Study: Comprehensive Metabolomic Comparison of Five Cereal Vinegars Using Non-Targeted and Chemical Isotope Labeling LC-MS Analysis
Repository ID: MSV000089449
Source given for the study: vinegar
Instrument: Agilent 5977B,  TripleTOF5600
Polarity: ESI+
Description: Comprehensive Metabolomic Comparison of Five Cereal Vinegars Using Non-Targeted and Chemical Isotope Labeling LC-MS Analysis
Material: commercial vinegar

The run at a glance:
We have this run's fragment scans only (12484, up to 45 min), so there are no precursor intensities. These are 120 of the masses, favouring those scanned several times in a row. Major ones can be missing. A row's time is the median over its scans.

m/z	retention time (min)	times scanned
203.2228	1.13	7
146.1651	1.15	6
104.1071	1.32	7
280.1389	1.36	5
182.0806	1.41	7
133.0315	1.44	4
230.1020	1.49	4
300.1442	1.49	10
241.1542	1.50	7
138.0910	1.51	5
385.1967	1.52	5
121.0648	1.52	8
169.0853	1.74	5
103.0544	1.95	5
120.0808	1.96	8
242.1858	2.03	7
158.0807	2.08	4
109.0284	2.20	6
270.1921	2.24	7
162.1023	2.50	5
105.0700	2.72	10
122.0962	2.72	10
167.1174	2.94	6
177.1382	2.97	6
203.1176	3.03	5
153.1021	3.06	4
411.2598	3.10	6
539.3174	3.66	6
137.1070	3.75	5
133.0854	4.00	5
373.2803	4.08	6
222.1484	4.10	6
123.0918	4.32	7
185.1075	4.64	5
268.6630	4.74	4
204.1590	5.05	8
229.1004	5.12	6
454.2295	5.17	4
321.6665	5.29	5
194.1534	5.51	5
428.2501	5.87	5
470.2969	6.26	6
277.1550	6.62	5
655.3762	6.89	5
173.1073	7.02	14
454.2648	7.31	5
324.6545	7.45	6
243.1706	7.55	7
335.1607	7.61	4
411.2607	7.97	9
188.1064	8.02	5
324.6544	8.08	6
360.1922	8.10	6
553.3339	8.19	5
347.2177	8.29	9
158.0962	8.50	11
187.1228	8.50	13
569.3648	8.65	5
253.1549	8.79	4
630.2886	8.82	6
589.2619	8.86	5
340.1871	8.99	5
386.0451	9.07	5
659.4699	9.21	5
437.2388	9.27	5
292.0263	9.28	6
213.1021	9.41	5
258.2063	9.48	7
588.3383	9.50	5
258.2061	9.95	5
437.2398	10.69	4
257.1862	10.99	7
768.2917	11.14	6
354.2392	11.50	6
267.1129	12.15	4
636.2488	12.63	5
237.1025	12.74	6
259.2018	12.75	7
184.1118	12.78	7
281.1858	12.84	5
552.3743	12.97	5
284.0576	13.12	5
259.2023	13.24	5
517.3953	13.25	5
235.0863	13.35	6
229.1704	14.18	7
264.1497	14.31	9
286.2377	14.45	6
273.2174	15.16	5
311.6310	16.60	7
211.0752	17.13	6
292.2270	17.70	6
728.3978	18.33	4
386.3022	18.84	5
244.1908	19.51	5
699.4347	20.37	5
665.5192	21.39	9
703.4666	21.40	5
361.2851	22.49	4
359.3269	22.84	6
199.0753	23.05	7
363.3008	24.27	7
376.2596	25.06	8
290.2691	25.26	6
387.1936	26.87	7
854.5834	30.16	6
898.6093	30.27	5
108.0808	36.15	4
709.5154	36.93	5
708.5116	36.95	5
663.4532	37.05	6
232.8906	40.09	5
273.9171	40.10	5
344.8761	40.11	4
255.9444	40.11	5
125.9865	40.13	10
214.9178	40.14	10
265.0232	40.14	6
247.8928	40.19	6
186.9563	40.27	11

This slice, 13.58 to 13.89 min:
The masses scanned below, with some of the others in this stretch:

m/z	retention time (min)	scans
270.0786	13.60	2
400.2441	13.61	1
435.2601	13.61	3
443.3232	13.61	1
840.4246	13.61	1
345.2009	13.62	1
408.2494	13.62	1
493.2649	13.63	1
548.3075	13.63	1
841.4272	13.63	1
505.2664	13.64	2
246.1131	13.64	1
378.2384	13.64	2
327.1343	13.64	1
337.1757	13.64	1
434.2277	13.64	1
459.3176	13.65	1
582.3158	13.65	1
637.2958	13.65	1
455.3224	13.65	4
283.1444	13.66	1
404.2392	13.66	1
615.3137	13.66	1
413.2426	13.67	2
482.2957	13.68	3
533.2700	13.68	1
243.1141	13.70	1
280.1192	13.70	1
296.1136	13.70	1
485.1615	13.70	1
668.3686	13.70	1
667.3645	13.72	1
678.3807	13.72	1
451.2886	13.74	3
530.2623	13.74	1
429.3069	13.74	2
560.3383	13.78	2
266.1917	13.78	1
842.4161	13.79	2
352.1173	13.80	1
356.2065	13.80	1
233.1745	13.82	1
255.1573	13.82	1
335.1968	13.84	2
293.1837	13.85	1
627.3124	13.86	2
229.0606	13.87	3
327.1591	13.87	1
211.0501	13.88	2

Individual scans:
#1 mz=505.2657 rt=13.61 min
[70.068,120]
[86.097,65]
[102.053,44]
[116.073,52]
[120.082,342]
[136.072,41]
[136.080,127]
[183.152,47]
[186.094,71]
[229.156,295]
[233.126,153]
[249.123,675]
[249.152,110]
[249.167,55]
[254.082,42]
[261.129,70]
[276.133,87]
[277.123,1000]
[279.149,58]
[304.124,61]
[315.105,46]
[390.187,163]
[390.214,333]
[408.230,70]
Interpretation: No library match. No formula scored well. By mass alone: 120.082 C8H10N+, 86.097 C5H12N+.

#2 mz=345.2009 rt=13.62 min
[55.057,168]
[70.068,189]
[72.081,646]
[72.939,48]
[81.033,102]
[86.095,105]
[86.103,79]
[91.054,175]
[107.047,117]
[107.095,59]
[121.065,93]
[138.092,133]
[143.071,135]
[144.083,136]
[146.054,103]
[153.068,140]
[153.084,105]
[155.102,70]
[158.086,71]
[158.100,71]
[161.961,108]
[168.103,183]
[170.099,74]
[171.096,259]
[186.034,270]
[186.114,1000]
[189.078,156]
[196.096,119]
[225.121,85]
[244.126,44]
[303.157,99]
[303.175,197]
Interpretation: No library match. No formula scored well. By mass alone: 138.092 C8H12NO+, 121.065 C8H9O+, 91.054 C7H7+, 72.081 C4H10N+.

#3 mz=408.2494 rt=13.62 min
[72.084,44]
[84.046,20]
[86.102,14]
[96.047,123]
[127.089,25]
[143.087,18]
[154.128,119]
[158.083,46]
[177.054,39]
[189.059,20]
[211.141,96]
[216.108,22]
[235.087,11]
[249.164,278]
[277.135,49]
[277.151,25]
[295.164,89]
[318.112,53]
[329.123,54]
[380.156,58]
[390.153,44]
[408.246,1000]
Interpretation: Ion formula probably C21H34N3O5+. A better scan would help confirm this.

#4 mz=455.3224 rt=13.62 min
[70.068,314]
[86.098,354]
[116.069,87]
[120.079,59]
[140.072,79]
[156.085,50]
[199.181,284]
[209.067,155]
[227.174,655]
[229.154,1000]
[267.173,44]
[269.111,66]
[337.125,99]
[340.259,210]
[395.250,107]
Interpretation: Ion C23H43N4O5+, likely [M+H]+ of C23H42N4O5; structure open. (p = 0.95).
Fragment ions: 140.072 C7H10NO2+; 199.181 C11H23N2O+; 209.067 C8H9N4O3+; 227.174 C12H23N2O2+; 229.154 C11H21N2O3+; 340.259 C18H34N3O3+

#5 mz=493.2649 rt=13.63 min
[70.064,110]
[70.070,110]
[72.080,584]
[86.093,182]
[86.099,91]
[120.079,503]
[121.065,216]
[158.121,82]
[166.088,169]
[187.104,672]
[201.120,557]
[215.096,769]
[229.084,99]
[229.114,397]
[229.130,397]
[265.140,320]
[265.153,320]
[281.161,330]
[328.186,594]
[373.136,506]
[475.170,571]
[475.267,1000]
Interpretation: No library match. No formula scored well. By mass alone: 121.065 C8H9O+, 72.080 C4H10N+.

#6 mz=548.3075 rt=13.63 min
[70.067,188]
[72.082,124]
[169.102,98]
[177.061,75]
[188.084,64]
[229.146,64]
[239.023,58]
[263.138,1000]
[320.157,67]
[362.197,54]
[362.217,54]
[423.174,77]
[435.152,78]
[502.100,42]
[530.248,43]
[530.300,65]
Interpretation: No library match. No formula scored well. By mass alone: 169.102 C13H13+.

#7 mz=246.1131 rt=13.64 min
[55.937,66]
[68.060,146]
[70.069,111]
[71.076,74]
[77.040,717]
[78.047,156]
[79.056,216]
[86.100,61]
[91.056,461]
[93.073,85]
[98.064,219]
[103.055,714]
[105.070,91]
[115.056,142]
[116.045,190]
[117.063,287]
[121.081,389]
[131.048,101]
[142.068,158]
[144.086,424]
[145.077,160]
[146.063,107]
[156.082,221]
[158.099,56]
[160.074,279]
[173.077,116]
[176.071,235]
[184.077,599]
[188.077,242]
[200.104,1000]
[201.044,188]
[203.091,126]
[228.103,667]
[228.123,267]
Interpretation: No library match. No formula scored well. Mass differences fit H2O to 228.103. By mass alone: 105.070 C8H9+, 103.055 C8H7+.

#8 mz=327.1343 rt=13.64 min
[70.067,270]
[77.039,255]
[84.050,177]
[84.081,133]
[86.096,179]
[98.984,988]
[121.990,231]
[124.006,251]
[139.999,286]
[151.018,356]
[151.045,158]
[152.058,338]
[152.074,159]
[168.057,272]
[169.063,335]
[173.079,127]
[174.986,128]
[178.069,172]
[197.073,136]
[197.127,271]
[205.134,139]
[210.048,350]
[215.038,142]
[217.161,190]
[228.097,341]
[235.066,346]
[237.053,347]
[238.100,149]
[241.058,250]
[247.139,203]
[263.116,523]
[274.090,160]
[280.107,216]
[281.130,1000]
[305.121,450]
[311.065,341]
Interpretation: Ion formula probably C18H19N2O4+.

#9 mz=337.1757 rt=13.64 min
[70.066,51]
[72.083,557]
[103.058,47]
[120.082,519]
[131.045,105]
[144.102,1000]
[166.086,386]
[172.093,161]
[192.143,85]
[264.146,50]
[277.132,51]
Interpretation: Ion C17H25N2O5+, likely [M+H]+ of C17H24N2O5; structure open. (p = 0.97). Class: Carboxylic acids and derivatives.
Fragment ions: 70.066 C4H8N+; 120.082 C8H10N+; 131.045 C4H7N2O3+; 144.102 C7H14NO2+; 166.086 C9H12NO2+
Possible structures for C17H24N2O5 [M+H]+ (probability): CC(O)C(=O)NC(C(=O)NC(Cc1ccccc1)C(=O)O)C(C)C (in silico) (22%); none of these (78%)

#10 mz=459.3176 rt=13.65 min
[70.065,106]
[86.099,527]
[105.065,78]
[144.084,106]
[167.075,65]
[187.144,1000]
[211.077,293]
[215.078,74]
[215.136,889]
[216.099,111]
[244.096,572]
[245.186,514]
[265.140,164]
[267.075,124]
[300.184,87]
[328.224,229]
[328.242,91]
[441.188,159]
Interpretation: Ion formula probably C22H43N4O6+. (p = 0.68).
Fragment ions: 70.065 C4H8N+; 105.065 C3H9N2O2+; 187.144 C9H19N2O2+; 211.077 C14H11O2+; 215.078 C7H11N4O4+; 216.099 C8H14N3O4+; 244.096 C14H14NO3+; 245.186 C12H25N2O3+; 265.140 C10H21N2O6+; 328.224 C16H30N3O4+

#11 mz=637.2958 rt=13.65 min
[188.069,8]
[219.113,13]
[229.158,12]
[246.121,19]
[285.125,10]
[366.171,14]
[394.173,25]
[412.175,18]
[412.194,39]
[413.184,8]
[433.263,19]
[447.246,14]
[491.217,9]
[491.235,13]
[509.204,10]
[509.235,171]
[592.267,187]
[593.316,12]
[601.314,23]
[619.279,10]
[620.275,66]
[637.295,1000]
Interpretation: Ion formula C30H42N6NaO8+; adduct and structure open. This ion alone may not settle the call.

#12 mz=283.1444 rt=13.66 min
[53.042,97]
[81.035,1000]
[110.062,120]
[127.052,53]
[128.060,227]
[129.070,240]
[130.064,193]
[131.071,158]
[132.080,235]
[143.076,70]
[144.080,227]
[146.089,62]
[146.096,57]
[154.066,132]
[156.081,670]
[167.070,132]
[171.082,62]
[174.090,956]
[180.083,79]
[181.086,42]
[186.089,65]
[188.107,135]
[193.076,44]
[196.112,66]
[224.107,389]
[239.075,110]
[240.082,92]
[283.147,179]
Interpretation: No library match. No formula scored well. By mass alone: 156.081 C11H10N+, 129.070 C10H9+.

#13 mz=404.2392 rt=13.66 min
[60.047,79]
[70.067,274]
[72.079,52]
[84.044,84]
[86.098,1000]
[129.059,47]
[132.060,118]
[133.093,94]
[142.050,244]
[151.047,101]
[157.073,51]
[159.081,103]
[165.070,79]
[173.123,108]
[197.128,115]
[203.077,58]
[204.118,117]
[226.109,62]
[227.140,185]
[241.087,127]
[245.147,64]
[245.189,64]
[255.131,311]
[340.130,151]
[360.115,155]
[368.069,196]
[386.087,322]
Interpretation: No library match. No formula scored well. By mass alone: 142.050 C6H8NO3+, 84.044 C4H6NO+.

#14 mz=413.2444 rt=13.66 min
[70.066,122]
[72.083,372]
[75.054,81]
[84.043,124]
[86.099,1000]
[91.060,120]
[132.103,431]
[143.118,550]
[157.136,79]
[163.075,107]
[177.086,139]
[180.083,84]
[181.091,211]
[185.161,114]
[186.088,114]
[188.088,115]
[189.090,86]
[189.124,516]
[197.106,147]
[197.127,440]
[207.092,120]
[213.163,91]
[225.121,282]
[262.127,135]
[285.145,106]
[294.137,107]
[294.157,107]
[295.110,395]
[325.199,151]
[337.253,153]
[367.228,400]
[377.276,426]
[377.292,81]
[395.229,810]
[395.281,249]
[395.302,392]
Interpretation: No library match. No formula scored well. By mass alone: 132.103 C6H14NO2+, 75.054 C2H7N2O+, 70.066 C4H8N+.

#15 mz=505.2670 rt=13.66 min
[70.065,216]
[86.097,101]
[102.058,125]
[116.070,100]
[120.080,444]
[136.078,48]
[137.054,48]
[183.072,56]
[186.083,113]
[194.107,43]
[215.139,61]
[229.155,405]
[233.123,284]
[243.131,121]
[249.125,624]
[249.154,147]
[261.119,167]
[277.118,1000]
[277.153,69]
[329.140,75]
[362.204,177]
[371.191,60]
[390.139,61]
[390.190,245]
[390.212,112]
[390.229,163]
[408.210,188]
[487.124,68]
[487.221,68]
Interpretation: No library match. No formula scored well. By mass alone: 116.070 C5H10NO2+, 86.097 C5H12N+, 70.065 C4H8N+.

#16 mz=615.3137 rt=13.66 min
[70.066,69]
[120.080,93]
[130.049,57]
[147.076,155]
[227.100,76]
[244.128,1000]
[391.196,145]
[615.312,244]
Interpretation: Ion C30H43N6O8+, likely [M+H]+ of C30H42N6O8; structure open. (p = 0.97). Class: Polypeptides.
Fragment ions: 70.066 C4H8N+; 120.080 C8H10N+; 130.049 C5H8NO3+; 147.076 C5H11N2O3+; 244.128 C10H18N3O4+; 615.312 C30H43N6O8+ (precursor)
Possible structures for C30H42N6O8 [M+H]+ (probability): CCC(C)C(NC(=O)C1CCC(=O)N1)C(=O)NC(Cc1ccccc1)C(=O)N1CCCC1C(=O)NC(CCC(N)=O)C(=O)O (in silico) (14%); none of these (86%)

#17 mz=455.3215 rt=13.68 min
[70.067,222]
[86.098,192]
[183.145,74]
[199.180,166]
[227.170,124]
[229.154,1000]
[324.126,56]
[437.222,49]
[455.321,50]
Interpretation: Ion C23H43N4O5+, likely [M+H]+ of C23H42N4O5; structure open. A better scan would help confirm this. (p = 0.92).
Fragment ions: 199.180 C11H23N2O+; 229.154 C11H21N2O3+; 455.321 C23H43N4O5+ (precursor)

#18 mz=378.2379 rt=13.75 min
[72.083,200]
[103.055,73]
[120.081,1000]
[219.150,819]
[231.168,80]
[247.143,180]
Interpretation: [M+H]+ of C20H31N3O4; a weak lead is Phe-Leu-Val, CC(C)CC(NC(=O)C(N)Cc1ccccc1)C(=O)NC(C(=O)O)C(C)C or something close to it. (p = 0.52).
Fragment ions: 103.055 C8H7+; 120.081 C8H10N+; 219.150 C13H19N2O+; 247.143 C14H19N2O2+

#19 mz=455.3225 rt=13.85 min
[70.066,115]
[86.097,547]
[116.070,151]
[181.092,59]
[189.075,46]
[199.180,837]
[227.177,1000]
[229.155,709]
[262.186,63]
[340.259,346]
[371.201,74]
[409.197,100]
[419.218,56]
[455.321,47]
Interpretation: Ion C23H43N4O5+, likely [M+H]+ of C23H42N4O5; structure open. (p = 0.97).
Fragment ions: 70.066 C4H8N+; 86.097 C5H12N+; 116.070 C5H10NO2+; 181.092 C4H13N4O4+; 189.075 C8H13O5+; 199.180 C11H23N2O+; 227.177 C12H23N2O2+; 229.155 C11H21N2O3+; 340.259 C18H34N3O3+; 455.321 C23H43N4O5+ (precursor)

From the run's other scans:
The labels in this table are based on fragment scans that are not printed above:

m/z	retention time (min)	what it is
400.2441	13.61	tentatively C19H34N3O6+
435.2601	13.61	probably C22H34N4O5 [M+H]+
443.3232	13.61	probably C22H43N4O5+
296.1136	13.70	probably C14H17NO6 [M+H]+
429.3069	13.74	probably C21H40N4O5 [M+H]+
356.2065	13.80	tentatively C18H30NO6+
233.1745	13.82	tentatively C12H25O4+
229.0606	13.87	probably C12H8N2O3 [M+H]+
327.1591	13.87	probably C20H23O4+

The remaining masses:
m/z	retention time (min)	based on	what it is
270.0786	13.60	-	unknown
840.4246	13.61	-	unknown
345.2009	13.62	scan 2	unknown
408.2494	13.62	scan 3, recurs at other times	tentatively C21H34N3O5+ (perhaps background, or a peak's tail)
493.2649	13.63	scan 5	unknown
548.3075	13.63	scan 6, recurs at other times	unknown (perhaps background, or a peak's tail)
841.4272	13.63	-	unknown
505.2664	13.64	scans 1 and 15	unknown
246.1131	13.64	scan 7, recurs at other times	unknown (perhaps background, or a peak's tail)
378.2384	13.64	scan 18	tentatively Phe-Leu-Val or an isomer, C20H31N3O4 [M+H]+
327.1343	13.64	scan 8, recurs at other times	tentatively C18H19N2O4+ (perhaps background, or a peak's tail)
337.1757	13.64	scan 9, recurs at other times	probably C17H24N2O5 [M+H]+ (perhaps background, or a peak's tail)
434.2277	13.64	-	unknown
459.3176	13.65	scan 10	tentatively C22H43N4O6+
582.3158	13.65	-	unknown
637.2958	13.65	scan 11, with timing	probably [M+Na]+ of the molecule that gives 615.3137 (C30H42N6O8)
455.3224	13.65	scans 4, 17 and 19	probably C23H42N4O5 [M+H]+
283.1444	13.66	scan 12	unknown
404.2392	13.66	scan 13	unknown
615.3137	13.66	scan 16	probably C30H42N6O8 [M+H]+
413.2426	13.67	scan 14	unknown
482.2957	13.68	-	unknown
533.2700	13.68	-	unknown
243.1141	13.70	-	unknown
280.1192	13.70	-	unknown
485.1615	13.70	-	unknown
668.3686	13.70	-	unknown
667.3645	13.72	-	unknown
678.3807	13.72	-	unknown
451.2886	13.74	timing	probably [M+Na]+ of the molecule that gives 429.3069 (C21H40N4O5)
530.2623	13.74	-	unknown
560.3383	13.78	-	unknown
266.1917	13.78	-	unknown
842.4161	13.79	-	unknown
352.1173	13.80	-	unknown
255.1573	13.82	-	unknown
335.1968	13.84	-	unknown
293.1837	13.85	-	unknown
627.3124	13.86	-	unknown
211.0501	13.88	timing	probably [M+H-H2O]+ of the molecule that gives 229.0606 (C12H8N2O3)

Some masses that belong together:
- At 13.66 min, 2 masses probably come from one molecule, C30H42N6O8: 615.3137 [M+H]+ and 637.2958 [M+Na]+.
- At 13.74 min, 2 masses probably come from one molecule, C21H40N4O5: 429.3069 [M+H]+ and 451.2886 [M+Na]+.
- At 13.87 min, 2 masses probably come from one molecule, C12H8N2O3: 229.0606 [M+H]+ and 211.0501 [M+H-H2O]+.